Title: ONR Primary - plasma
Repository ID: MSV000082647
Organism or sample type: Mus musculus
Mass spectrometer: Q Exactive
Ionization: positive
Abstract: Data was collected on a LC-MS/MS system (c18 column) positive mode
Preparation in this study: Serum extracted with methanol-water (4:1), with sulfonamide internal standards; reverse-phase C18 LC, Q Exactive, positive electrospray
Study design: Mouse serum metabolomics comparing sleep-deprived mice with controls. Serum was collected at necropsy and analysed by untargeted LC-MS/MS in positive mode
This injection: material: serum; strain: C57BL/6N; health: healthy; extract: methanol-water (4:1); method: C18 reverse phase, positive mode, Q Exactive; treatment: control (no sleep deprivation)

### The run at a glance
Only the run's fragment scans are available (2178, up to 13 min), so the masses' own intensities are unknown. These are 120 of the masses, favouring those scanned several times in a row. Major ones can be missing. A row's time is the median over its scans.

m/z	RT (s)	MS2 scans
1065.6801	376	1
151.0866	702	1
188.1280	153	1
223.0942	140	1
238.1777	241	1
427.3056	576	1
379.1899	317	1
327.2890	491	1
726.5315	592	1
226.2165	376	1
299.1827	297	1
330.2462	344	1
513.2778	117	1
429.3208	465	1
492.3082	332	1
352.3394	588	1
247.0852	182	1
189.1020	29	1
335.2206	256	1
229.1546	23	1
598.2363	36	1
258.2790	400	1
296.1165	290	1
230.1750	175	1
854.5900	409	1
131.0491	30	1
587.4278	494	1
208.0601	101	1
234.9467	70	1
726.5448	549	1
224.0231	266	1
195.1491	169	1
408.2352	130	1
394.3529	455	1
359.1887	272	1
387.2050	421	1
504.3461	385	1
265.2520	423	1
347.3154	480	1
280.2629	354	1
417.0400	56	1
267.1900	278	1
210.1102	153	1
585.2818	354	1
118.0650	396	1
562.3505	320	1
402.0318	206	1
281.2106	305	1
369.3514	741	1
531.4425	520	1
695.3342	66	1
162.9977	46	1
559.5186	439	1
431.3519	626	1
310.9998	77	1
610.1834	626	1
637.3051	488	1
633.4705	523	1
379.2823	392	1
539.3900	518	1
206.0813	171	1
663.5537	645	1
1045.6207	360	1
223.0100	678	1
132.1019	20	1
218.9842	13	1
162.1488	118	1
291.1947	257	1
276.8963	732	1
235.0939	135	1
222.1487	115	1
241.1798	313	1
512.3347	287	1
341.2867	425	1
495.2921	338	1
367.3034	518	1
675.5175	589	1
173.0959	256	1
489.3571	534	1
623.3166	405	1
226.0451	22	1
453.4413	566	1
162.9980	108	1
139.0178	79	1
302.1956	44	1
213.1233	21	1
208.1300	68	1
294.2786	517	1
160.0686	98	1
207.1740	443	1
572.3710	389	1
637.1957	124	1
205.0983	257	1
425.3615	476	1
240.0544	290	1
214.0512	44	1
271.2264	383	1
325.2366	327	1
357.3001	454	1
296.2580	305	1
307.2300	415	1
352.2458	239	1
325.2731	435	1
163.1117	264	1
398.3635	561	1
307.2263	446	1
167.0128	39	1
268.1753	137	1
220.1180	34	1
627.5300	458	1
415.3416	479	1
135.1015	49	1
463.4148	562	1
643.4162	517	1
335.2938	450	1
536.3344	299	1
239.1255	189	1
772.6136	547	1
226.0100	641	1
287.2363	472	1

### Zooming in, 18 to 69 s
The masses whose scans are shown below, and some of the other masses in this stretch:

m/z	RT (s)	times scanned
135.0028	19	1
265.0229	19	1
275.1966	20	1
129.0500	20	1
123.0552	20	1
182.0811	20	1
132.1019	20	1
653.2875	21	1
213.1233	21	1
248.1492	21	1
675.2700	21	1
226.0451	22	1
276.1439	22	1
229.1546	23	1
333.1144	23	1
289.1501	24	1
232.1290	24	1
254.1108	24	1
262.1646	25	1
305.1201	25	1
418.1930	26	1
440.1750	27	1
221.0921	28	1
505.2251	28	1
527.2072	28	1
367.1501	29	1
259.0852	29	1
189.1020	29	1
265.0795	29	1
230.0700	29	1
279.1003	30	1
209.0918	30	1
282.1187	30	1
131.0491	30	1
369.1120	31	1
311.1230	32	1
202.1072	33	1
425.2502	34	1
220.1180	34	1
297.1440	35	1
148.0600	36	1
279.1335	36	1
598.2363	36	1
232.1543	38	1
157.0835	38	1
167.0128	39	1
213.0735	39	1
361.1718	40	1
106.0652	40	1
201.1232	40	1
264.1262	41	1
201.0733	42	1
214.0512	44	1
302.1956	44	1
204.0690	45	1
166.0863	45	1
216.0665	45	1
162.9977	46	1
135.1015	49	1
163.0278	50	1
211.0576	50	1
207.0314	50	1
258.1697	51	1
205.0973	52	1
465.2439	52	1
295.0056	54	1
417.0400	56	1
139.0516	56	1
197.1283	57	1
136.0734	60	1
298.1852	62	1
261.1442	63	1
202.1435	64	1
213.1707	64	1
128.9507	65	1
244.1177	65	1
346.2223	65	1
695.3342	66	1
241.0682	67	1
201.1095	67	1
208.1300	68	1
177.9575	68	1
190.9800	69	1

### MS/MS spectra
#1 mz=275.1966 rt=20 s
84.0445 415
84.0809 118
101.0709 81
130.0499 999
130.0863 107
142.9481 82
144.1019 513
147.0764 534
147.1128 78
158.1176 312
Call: Ion formula probably C13H27N2O4+. (p = 0.59). Class: Carboxylic acids and derivatives.
Fragment ions: 84.0445: C4H6NO+; 84.0809: C5H10N+; 101.0709: C4H9N2O+; 130.0499: C5H8NO3+; 130.0863: C6H12NO2+; 144.1019: C7H14NO2+; 147.0764: C5H11N2O3+; 147.1128: C6H15N2O2+; 158.1176: C8H16NO2+

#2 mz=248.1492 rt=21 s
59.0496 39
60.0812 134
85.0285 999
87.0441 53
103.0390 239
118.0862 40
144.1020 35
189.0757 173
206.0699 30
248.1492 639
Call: Lipid CAR 4:0;O (C11H21NO5, [M+H]+), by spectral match. Class: acylcarnitine.
Fragment ions: 60.0812: C3H10N+; 85.0285: C4H5O2+; 103.0390: C4H7O3+; 144.1020: C7H14NO2+; 189.0757: C8H13O5+ (loss of C3H9N); 248.1492: precursor

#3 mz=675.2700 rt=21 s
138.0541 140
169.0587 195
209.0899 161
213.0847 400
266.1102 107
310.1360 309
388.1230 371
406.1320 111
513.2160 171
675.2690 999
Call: Likely formula C26H44N4O15 ([M+Na]+, ion C26H44N4NaO15+). Another ion of the same compound would help confirm this. (p = 0.90).
Fragment ions: 138.0541: C7H8NO2+; 169.0587: C5H10N2NaO3+; 209.0899: C8H14N2NaO3+; 213.0847: C7H14N2NaO4+; 266.1102: C10H17N3NaO4+; 310.1360: C12H21N3NaO5+; 675.2690: precursor

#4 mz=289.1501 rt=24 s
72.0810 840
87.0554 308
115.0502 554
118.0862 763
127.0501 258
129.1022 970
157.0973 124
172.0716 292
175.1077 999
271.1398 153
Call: Likely formula C11H20N4O5 ([M+H]+, ion C11H21N4O5+). (p = 1.00). Class: Polypeptides.
Structure candidates for C11H20N4O5 [M+H]+, most likely first: CC(C)C(NC(=O)CNC(=O)CNC(=O)CN)C(=O)O (in silico), p=0.22; something else, p=0.78
Fragment ions: 72.0810: C4H10N+; 87.0554: C3H7N2O+; 115.0502: C4H7N2O2+; 118.0862: C5H12NO2+; 127.0501: C5H7N2O2+; 129.1022: C6H13N2O+; 157.0973: C7H13N2O2+; 172.0716: C6H10N3O3+; 175.1077: C7H15N2O3+; 271.1398: C11H19N4O4+ (loss of H2O)

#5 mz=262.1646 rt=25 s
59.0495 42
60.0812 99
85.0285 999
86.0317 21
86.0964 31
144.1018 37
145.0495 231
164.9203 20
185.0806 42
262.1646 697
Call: Level 3: CAR 5:0;O | C12H23NO5 | [M+H]+. The places of the oxygens and of any double bond are not determined.
Fragment ions: 59.0495: C3H7O+; 60.0812: C3H10N+; 85.0285: C4H5O2+; 145.0495: C6H9O4+; 185.0806: C9H13O4+; 262.1646: precursor

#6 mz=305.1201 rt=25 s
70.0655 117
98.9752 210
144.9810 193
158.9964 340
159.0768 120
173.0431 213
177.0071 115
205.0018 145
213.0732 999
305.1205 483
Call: Low-mass fragments fit 70.0655 C4H8N+. No confident formula. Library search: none.

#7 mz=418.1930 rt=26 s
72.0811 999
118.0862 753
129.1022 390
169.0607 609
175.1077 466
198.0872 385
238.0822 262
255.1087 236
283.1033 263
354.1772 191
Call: Likely formula C16H27N5O8 ([M+H]+, ion C16H28N5O8+). (p = 1.00). Class: Polypeptides.
Structure candidates for C16H27N5O8 [M+H]+, most likely first: CC(C)C(NC(=O)CNC(=O)CNC(=O)CNC(=O)C(N)CCC(=O)O)C(=O)O (in silico), p=0.21; something else, p=0.79
Fragment ions: 72.0811: C4H10N+; 118.0862: C5H12NO2+; 129.1022: C6H13N2O+; 169.0607: C7H9N2O3+; 175.1077: C7H15N2O3+; 198.0872: C8H12N3O3+; 238.0822: C10H12N3O4+; 283.1033: C11H15N4O5+; 354.1772: C15H24N5O5+ (loss of CH2O2 + H2O)

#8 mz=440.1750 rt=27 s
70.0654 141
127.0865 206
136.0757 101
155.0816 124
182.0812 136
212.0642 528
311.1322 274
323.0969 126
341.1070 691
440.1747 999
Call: Comes out with scan 7, and the two masses fit one molecule, C16H27N5O8, as [M+H]+ there and [M+Na]+ here. The ion is then C16H27N5NaO8+.
Structure candidates for C16H27N5O8 [M+Na]+, most likely first: CC(C)C(NC(=O)CNC(=O)C(CC(N)=O)NC(=O)CCC(N)C(=O)O)C(=O)O (in silico), p=0.11; something else, p=0.89
Fragment ions: 70.0654: C4H8N+; 127.0865: C6H11N2O+; 136.0757: C8H10NO+; 155.0816: C7H11N2O2+; 182.0812: C9H12NO3+; 212.0642: C6H11N3NaO4+; 311.1322: C11H20N4NaO5+; 323.0969: C11H16N4NaO6+; 341.1070: C11H18N4NaO7+ (loss of C5H9NO); 440.1747: precursor

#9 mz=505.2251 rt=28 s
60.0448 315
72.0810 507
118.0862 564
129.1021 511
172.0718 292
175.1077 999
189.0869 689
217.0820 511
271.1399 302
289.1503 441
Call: Likely formula C19H32N6O10 ([M+H]+, ion C19H33N6O10+). (p = 0.92). Class: Polypeptides.
Structure candidates for C19H32N6O10 [M+H]+, most likely first: CC(C)C(NC(=O)CNC(=O)CNC(=O)CNC(=O)C(CCC(=O)O)NC(=O)C(N)CO)C(=O)O (in silico), p=0.19; something else, p=0.81
Fragment ions: 60.0448: C2H6NO+; 72.0810: C4H10N+; 118.0862: C5H12NO2+; 129.1021: C6H13N2O+; 172.0718: C6H10N3O3+; 175.1077: C7H15N2O3+; 189.0869: C7H13N2O4+; 217.0820: C8H13N2O5+; 289.1503: C11H21N4O5+

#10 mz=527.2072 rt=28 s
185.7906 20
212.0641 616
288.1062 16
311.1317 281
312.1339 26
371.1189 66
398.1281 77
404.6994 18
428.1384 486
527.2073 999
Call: Elutes with scan 9, and together they fit one molecule, C19H32N6O10, as [M+H]+ there and [M+Na]+ here. The ion is then C19H32N6NaO10+.
Fragment ions: 212.0641: C6H11N3NaO4+; 398.1281: C13H21N5NaO8+; 428.1384: C14H23N5NaO9+ (loss of C5H9NO); 527.2073: precursor

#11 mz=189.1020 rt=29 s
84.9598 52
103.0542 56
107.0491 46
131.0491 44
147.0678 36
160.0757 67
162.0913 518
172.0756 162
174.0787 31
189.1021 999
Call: The ion is C11H13N2O+. (p = 0.98).
Fragment ions: 103.0542: C8H7+ (loss of C3H6N2O); 107.0491: C7H7O+ (loss of C4H6N2); 131.0491: C9H7O+ (loss of C2H6N2); 160.0757: C10H10NO+ (loss of CH3N); 162.0913: C10H12NO+ (loss of HCN); 172.0756: C11H10NO+ (loss of NH3); 189.1021: precursor

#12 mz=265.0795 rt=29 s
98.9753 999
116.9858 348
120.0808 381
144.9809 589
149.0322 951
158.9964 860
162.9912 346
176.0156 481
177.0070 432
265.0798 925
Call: The ion is C10H14N2NaO5+. Much of the strong signal is not assigned to this ion.

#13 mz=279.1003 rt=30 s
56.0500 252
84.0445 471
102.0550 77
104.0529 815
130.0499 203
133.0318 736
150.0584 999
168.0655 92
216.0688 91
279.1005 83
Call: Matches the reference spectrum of gamma-Glutamylmethionine. Formula C10H18N2O5S, ion [M+H]+, structure CSCCC(N=C(O)CCC(N)C(=O)O)C(=O)O. Belongs to Organic acids and derivatives > Carboxylic acids and derivatives.
Fragment ions: 56.0500: C3H6N+; 84.0445: C4H6NO+; 102.0550: C4H8NO2+; 104.0529: C4H10NS+; 130.0499: C5H8NO3+; 133.0318: C5H9O2S+; 150.0584: C5H12NO2S+; 168.0655: C8H10NO3+; 216.0688: C9H14NO3S+ (loss of CH5NO2); 279.1005: precursor

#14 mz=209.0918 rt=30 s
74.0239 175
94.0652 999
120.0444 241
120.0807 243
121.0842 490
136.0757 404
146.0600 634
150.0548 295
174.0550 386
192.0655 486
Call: Kynurenine, Nc1ccccc1C(=O)CC(N)C(=O)O; C10H12N2O3, [M+H]+. No standard was run. (p = 0.95). Class: Organooxygen compounds.
Structure candidates for C10H12N2O3 [M+H]+, most likely first: Kynurenine, Nc1ccccc1C(=O)CC(N)C(=O)O, p=0.95; something else, p=0.05
Fragment ions: 74.0239: C2H4NO2+; 94.0652: C6H8N+; 120.0444: C7H6NO+ (loss of C3H7NO2); 120.0807: C8H10N+ (loss of C2H3NO3); 136.0757: C8H10NO+ (loss of C2H3NO2); 146.0600: C9H8NO+ (loss of CH5NO2); 150.0548: C8H8NO2+ (loss of C2H5NO); 174.0550: C10H8NO2+ (loss of H2O + NH3); 192.0655: C10H10NO3+ (loss of NH3)

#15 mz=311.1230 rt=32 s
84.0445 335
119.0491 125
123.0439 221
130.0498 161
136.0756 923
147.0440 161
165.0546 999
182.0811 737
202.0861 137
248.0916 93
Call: Neutral formula C14H18N2O6 ([M+H]+); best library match Glutamyltyrosine, SMILES c1cc(O)ccc1CC(N=C(O)CCC(N)C(=O)O)C(=O)O. Belongs to Organic acids and derivatives > Carboxylic acids and derivatives.
Fragment ions: 84.0445: C4H6NO+; 119.0491: C8H7O+; 123.0439: C7H7O2+; 130.0498: C5H8NO3+; 136.0756: C8H10NO+ tyrosine immonium; 147.0440: C9H7O2+; 165.0546: C9H9O3+; 182.0811: C9H12NO3+; 202.0861: C12H12NO2+; 248.0916: C13H14NO4+ (loss of CH5NO2)

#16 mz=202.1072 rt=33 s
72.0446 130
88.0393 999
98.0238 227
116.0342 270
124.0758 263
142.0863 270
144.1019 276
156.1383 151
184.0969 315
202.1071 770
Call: The ion is C9H16NO4+. (p = 1.00).
Fragment ions: 72.0446: C3H6NO+; 88.0393: C3H6NO2+; 98.0238: C4H4NO2+; 116.0342: C4H6NO3+ (loss of C5H10O); 124.0758: C7H10NO+ (loss of C2H6O3); 142.0863: C7H12NO2+ (loss of C2H4O2); 144.1019: C7H14NO2+ (loss of C2H2O2); 184.0969: C9H14NO3+ (loss of H2O); 202.1071: precursor

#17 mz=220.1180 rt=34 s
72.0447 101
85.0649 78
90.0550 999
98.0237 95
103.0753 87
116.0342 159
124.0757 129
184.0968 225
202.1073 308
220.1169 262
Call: Neutral formula C9H17NO5 ([M+H]+); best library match pantothenic acid, SMILES CC(C)(CO)C(O)C(=O)NCCC(=O)O. Belongs to Organic oxygen compounds / Organooxygen compounds.
Fragment ions: 72.0447: C3H6NO+; 85.0649: C5H9O+; 90.0550: C3H8NO2+; 98.0237: C4H4NO2+; 103.0753: C5H11O2+; 116.0342: C4H6NO3+; 124.0757: C7H10NO+; 184.0968: C9H14NO3+ (loss of 2 H2O); 202.1073: C9H16NO4+ (loss of H2O); 220.1169: precursor

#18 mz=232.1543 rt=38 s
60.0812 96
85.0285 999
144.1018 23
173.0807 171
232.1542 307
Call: acylcarnitine; CAR 4:0; C11H21NO4; [M+H]+.
Fragment ions: 60.0812: C3H10N+; 85.0285: C4H5O2+; 173.0807: C8H13O4+ (loss of C3H9N); 232.1542: precursor

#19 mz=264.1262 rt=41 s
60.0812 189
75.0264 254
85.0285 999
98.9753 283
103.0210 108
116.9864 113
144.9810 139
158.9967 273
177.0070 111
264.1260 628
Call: The ion is C11H22NO4S+. (p = 0.97). Class: Fatty Acyls.
Fragment ions: 60.0812: C3H10N+; 75.0264: C3H7S+; 85.0285: C4H5O2+; 98.9753: H3O4S+; 103.0210: C4H7OS+; 264.1260: precursor

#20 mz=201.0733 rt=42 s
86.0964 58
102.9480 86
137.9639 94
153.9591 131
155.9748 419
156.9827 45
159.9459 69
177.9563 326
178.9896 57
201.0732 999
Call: Likely inorganic or metal-containing ion. (p = 0.80)

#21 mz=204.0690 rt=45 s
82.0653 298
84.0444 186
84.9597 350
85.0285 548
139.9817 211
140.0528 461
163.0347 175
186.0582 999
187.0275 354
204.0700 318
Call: Ion formula probably C8H14NO3S+. This spectrum alone may not be enough to confirm it. (p = 0.77).
Fragment ions: 82.0653: C5H8N+; 84.0444: C4H6NO+; 85.0285: C4H5O2+; 140.0528: C7H10NS+ (loss of CH2O2 + H2O); 186.0582: C8H12NO2S+ (loss of H2O); 204.0700: precursor

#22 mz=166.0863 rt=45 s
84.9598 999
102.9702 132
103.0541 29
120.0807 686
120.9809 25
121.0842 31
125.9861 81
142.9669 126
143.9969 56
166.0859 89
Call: The ion is C9H12NO2+. Much of the strong signal is not assigned to this ion.

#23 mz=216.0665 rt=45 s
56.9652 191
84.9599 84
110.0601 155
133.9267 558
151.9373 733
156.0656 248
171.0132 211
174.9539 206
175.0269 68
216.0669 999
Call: Low-mass fragments fit 110.0601 C6H8NO+. No confident formula. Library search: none.

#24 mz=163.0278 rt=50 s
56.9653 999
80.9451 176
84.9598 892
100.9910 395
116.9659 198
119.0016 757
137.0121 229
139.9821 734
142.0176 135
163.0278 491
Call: Probably not a sample metabolite as such: calcium adduct ion, CaC4H11O4+. (p = 0.51)

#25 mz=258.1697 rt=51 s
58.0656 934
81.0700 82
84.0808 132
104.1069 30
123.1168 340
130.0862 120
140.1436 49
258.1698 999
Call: Likely formula C13H23NO4 ([M+H]+, ion C13H24NO4+). (p = 0.98).
Structure candidates for C13H23NO4 [M+H]+, most likely first: 4-oxo-4-(2,2,6,6-tetramethylpiperidin-4-yl)oxybutanoic acid, CC1(C)CC(OC(=O)CCC(=O)O)CC(C)(C)N1, p=0.39; COC(=O)CC(=O)OC1CC(C)(C)NC(C)(C)C1, p=0.07; something else, p=0.54
Fragment ions: 58.0656: C3H8N+; 81.0700: C6H9+; 84.0808: C5H10N+; 123.1168: C9H15+; 130.0862: C6H12NO2+; 140.1436: C9H18N+; 258.1698: precursor

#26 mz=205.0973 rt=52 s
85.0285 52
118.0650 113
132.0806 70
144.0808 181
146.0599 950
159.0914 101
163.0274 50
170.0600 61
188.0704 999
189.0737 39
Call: Tryptophan, C11H12N2O2, [M+H]+, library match (level 2). SMILES NC(Cc1c[nH]c2ccccc12)C(=O)O Ambiguous: O=C(O)CNCc1c[nH]c2ccccc12 fits too. Compound class: Organoheterocyclic compounds > Indoles and derivatives.
Fragment ions: 118.0650: C8H8N+ (loss of C3H5NO2); 132.0806: C9H10N+ (loss of C2H3NO2); 144.0808: C10H10N+ (loss of CH3NO2); 146.0599: C9H8NO+ (loss of C2H5NO); 159.0914: C10H11N2+ (loss of CH2O2); 170.0600: C11H8NO+ (loss of H2O + NH3); 188.0704: C11H10NO2+ (loss of NH3)

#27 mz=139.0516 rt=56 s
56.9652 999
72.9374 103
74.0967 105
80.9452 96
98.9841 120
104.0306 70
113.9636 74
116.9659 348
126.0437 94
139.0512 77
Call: No confident formula. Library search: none.

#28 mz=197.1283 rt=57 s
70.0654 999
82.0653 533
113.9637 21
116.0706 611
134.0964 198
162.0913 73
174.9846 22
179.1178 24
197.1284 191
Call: The ion is C10H17N2O2+. (p = 1.00). Class: Carboxylic acids and derivatives.
Fragment ions: 70.0654: C4H8N+; 82.0653: C5H8N+; 116.0706: C5H10NO2+ (loss of C5H7N); 134.0964: C9H12N+ (loss of CH5NO2); 162.0913: C10H12NO+ (loss of H2O + NH3); 197.1284: precursor

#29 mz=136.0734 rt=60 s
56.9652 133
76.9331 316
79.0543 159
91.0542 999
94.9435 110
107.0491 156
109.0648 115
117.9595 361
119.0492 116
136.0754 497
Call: The ion is C8H10NO+. (p = 0.92).
Fragment ions: 79.0543: C6H7+ (loss of C2H3NO); 91.0542: C7H7+ (loss of CH3NO); 107.0491: C7H7O+ (loss of CH3N); 109.0648: C7H9O+ (loss of HCN); 119.0492: C8H7O+ (loss of NH3); 136.0754: precursor

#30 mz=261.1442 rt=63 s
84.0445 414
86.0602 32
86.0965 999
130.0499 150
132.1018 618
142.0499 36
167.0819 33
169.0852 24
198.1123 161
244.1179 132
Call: Level 2: gamma-Glutamylleucine | C11H20N2O5 | [M+H]+ | C(CC(N)C(=O)O)C(O)=NC(CC(C)C)C(=O)O Isomers are not excluded. (Organic acids and derivatives / Carboxylic acids and derivatives).
Fragment ions: 84.0445: C4H6NO+; 86.0602: C4H8NO+; 86.0965: C5H12N+; 130.0499: C5H8NO3+; 132.1018: C6H14NO2+; 142.0499: C6H8NO3+; 169.0852: C9H13O3+ (loss of C2H8N2O2); 198.1123: C10H16NO3+ (loss of CH5NO2); 244.1179: C11H18NO5+ (loss of NH3)

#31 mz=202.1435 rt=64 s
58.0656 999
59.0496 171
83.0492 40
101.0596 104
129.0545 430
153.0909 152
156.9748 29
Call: The ion is C10H20NO3+. (p = 0.99).
Fragment ions: 58.0656: C3H8N+; 59.0496: C3H7O+; 101.0596: C5H9O2+; 129.0545: C6H9O3+ (loss of C4H11N); 153.0909: C9H13O2+

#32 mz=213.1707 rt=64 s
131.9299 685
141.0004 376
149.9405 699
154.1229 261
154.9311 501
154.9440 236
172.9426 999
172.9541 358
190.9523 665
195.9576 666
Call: Low-mass fragments fit 154.1229 C9H16NO+. No confident formula. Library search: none.

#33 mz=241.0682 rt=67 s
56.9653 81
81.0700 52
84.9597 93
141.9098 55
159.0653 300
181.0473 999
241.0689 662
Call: triacetin, CC(=O)OCC(COC(C)=O)OC(C)=O or a close isomer (C9H14O6, [M+Na]+). (p = 0.94). Class: Glycerolipids.
Structure candidates for C9H14O6 [M+Na]+, most likely first: triacetin, CC(=O)OCC(COC(C)=O)OC(C)=O, p=0.44; something else, p=0.56
Fragment ions: 81.0700: C6H9+; 159.0653: C7H11O4+ (loss of C2H3NaO2); 181.0473: C7H10NaO4+ (loss of C2H4O2); 241.0689: precursor

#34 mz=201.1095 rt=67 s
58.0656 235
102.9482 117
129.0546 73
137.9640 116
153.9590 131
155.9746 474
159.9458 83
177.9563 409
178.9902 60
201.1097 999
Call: Low-mass fragments fit 129.0546 C6H9O3+, 58.0656 C3H8N+. No confident formula. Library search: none.

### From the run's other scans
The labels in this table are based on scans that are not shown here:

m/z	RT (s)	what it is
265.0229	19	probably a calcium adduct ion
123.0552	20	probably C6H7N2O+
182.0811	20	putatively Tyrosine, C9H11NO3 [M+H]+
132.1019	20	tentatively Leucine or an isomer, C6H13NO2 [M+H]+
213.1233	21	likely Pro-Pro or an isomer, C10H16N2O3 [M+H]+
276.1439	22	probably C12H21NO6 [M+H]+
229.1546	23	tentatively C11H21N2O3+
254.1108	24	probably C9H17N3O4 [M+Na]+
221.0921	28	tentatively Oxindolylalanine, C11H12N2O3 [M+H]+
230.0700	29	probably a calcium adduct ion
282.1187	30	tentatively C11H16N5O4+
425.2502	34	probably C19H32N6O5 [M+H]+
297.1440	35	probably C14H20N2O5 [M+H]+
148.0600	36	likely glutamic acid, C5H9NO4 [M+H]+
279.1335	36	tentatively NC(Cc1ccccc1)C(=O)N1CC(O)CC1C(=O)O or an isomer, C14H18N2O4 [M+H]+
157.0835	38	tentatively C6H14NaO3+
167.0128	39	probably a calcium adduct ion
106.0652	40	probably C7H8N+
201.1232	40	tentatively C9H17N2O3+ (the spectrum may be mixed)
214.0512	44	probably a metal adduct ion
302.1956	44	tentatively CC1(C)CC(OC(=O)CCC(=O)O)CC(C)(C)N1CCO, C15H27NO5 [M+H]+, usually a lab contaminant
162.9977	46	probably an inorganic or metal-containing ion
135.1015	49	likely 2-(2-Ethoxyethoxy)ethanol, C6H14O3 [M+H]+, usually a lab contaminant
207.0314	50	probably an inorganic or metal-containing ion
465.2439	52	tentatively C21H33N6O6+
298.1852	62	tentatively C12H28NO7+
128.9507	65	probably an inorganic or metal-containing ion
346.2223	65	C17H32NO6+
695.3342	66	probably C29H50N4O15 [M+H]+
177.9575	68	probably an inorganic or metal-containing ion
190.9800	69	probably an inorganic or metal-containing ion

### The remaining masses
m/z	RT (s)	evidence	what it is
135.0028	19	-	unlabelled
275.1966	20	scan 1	tentatively C13H27N2O4+
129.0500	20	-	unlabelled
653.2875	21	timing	probably [M+H]+ of the molecule that gives 675.2700 (C26H44N4O15)
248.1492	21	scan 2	putatively CAR 4:0;O, C11H21NO5 [M+H]+
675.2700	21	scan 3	probably C26H44N4O15 [M+Na]+
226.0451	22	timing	probably [M+2Na-H]+ of the molecule that gives 182.0811 (putatively Tyrosine)
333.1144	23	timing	probably [M+2Na-H]+ of the molecule that gives 289.1501 (C11H20N4O5)
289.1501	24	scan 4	probably C11H20N4O5 [M+H]+
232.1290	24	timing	probably [M+H]+ of the molecule that gives 254.1108 (C9H17N3O4)
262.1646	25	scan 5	CAR 5:0;O, C12H23NO5 [M+H]+
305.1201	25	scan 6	unlabelled
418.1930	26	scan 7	probably C16H27N5O8 [M+H]+
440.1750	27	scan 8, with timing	probably [M+Na]+ of the molecule that gives 418.1930 (C16H27N5O8)
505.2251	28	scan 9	probably C19H32N6O10 [M+H]+
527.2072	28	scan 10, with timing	probably [M+Na]+ of the molecule that gives 505.2251 (C19H32N6O10)
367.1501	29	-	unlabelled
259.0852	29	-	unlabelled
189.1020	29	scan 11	C11H13N2O+
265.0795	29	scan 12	probably C10H14N2NaO5+ (the spectrum may be mixed)
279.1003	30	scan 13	putatively gamma-Glutamylmethionine, C10H18N2O5S [M+H]+
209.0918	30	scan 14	Kynurenine, C10H12N2O3 [M+H]+
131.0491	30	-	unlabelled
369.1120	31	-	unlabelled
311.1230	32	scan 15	putatively Glutamyltyrosine, C14H18N2O6 [M+H]+
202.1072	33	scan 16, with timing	probably [M+H-H2O]+ of the molecule that gives 220.1180 (putatively pantothenic acid)
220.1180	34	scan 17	putatively pantothenic acid, C9H17NO5 [M+H]+
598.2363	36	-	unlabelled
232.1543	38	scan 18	CAR 4:0, C11H21NO4 [M+H]+
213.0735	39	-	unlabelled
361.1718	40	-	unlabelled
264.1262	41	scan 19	C11H22NO4S+
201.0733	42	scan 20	probably an inorganic or metal-containing ion
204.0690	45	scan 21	tentatively C8H14NO3S+
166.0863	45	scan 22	probably C9H12NO2+ (the spectrum may be mixed)
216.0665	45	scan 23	unlabelled
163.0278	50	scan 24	probably a calcium adduct ion
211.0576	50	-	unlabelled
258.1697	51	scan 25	probably C13H23NO4 [M+H]+
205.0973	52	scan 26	putatively Tryptophan or an isomer, C11H12N2O2 [M+H]+
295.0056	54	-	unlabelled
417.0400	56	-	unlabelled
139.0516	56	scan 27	unlabelled
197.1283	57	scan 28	C10H17N2O2+
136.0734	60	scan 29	C8H10NO+
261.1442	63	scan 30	putatively gamma-Glutamylleucine or an isomer, C11H20N2O5 [M+H]+
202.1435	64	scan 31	C10H20NO3+
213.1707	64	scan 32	unlabelled
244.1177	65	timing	probably [M+H-NH3]+ of the molecule that gives 261.1442 (putatively gamma-Glutamylleucine or an isomer)
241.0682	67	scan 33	triacetin or an isomer, C9H14O6 [M+Na]+
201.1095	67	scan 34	unlabelled
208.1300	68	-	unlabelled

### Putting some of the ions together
- At 20 s, 2 masses probably come from one molecule, putatively Tyrosine (C9H11NO3): 182.0811 [M+H]+ and 226.0451 [M+2Na-H]+.
- At 21 s, 2 masses probably come from one molecule, C26H44N4O15: 675.2700 [M+Na]+ and 653.2875 [M+H]+.
- At 24 s, 2 masses probably come from one molecule, C11H20N4O5: 289.1501 [M+H]+ and 333.1144 [M+2Na-H]+.
- At 24 s, 2 masses probably come from one molecule, C9H17N3O4: 254.1108 [M+Na]+ and 232.1290 [M+H]+.
- At 26 s, 2 masses probably come from one molecule, C16H27N5O8: 418.1930 [M+H]+ and 440.1750 [M+Na]+.
- At 28 s, 2 masses probably come from one molecule, C19H32N6O10: 505.2251 [M+H]+ and 527.2072 [M+Na]+.
- At 34 s, 2 masses probably come from one molecule, putatively pantothenic acid (C9H17NO5): 220.1180 [M+H]+ and 202.1072 [M+H-H2O]+.
- At 63 s, 2 masses probably come from one molecule, putatively gamma-Glutamylleucine or an isomer (C11H20N2O5): 261.1442 [M+H]+ and 244.1177 [M+H-NH3]+.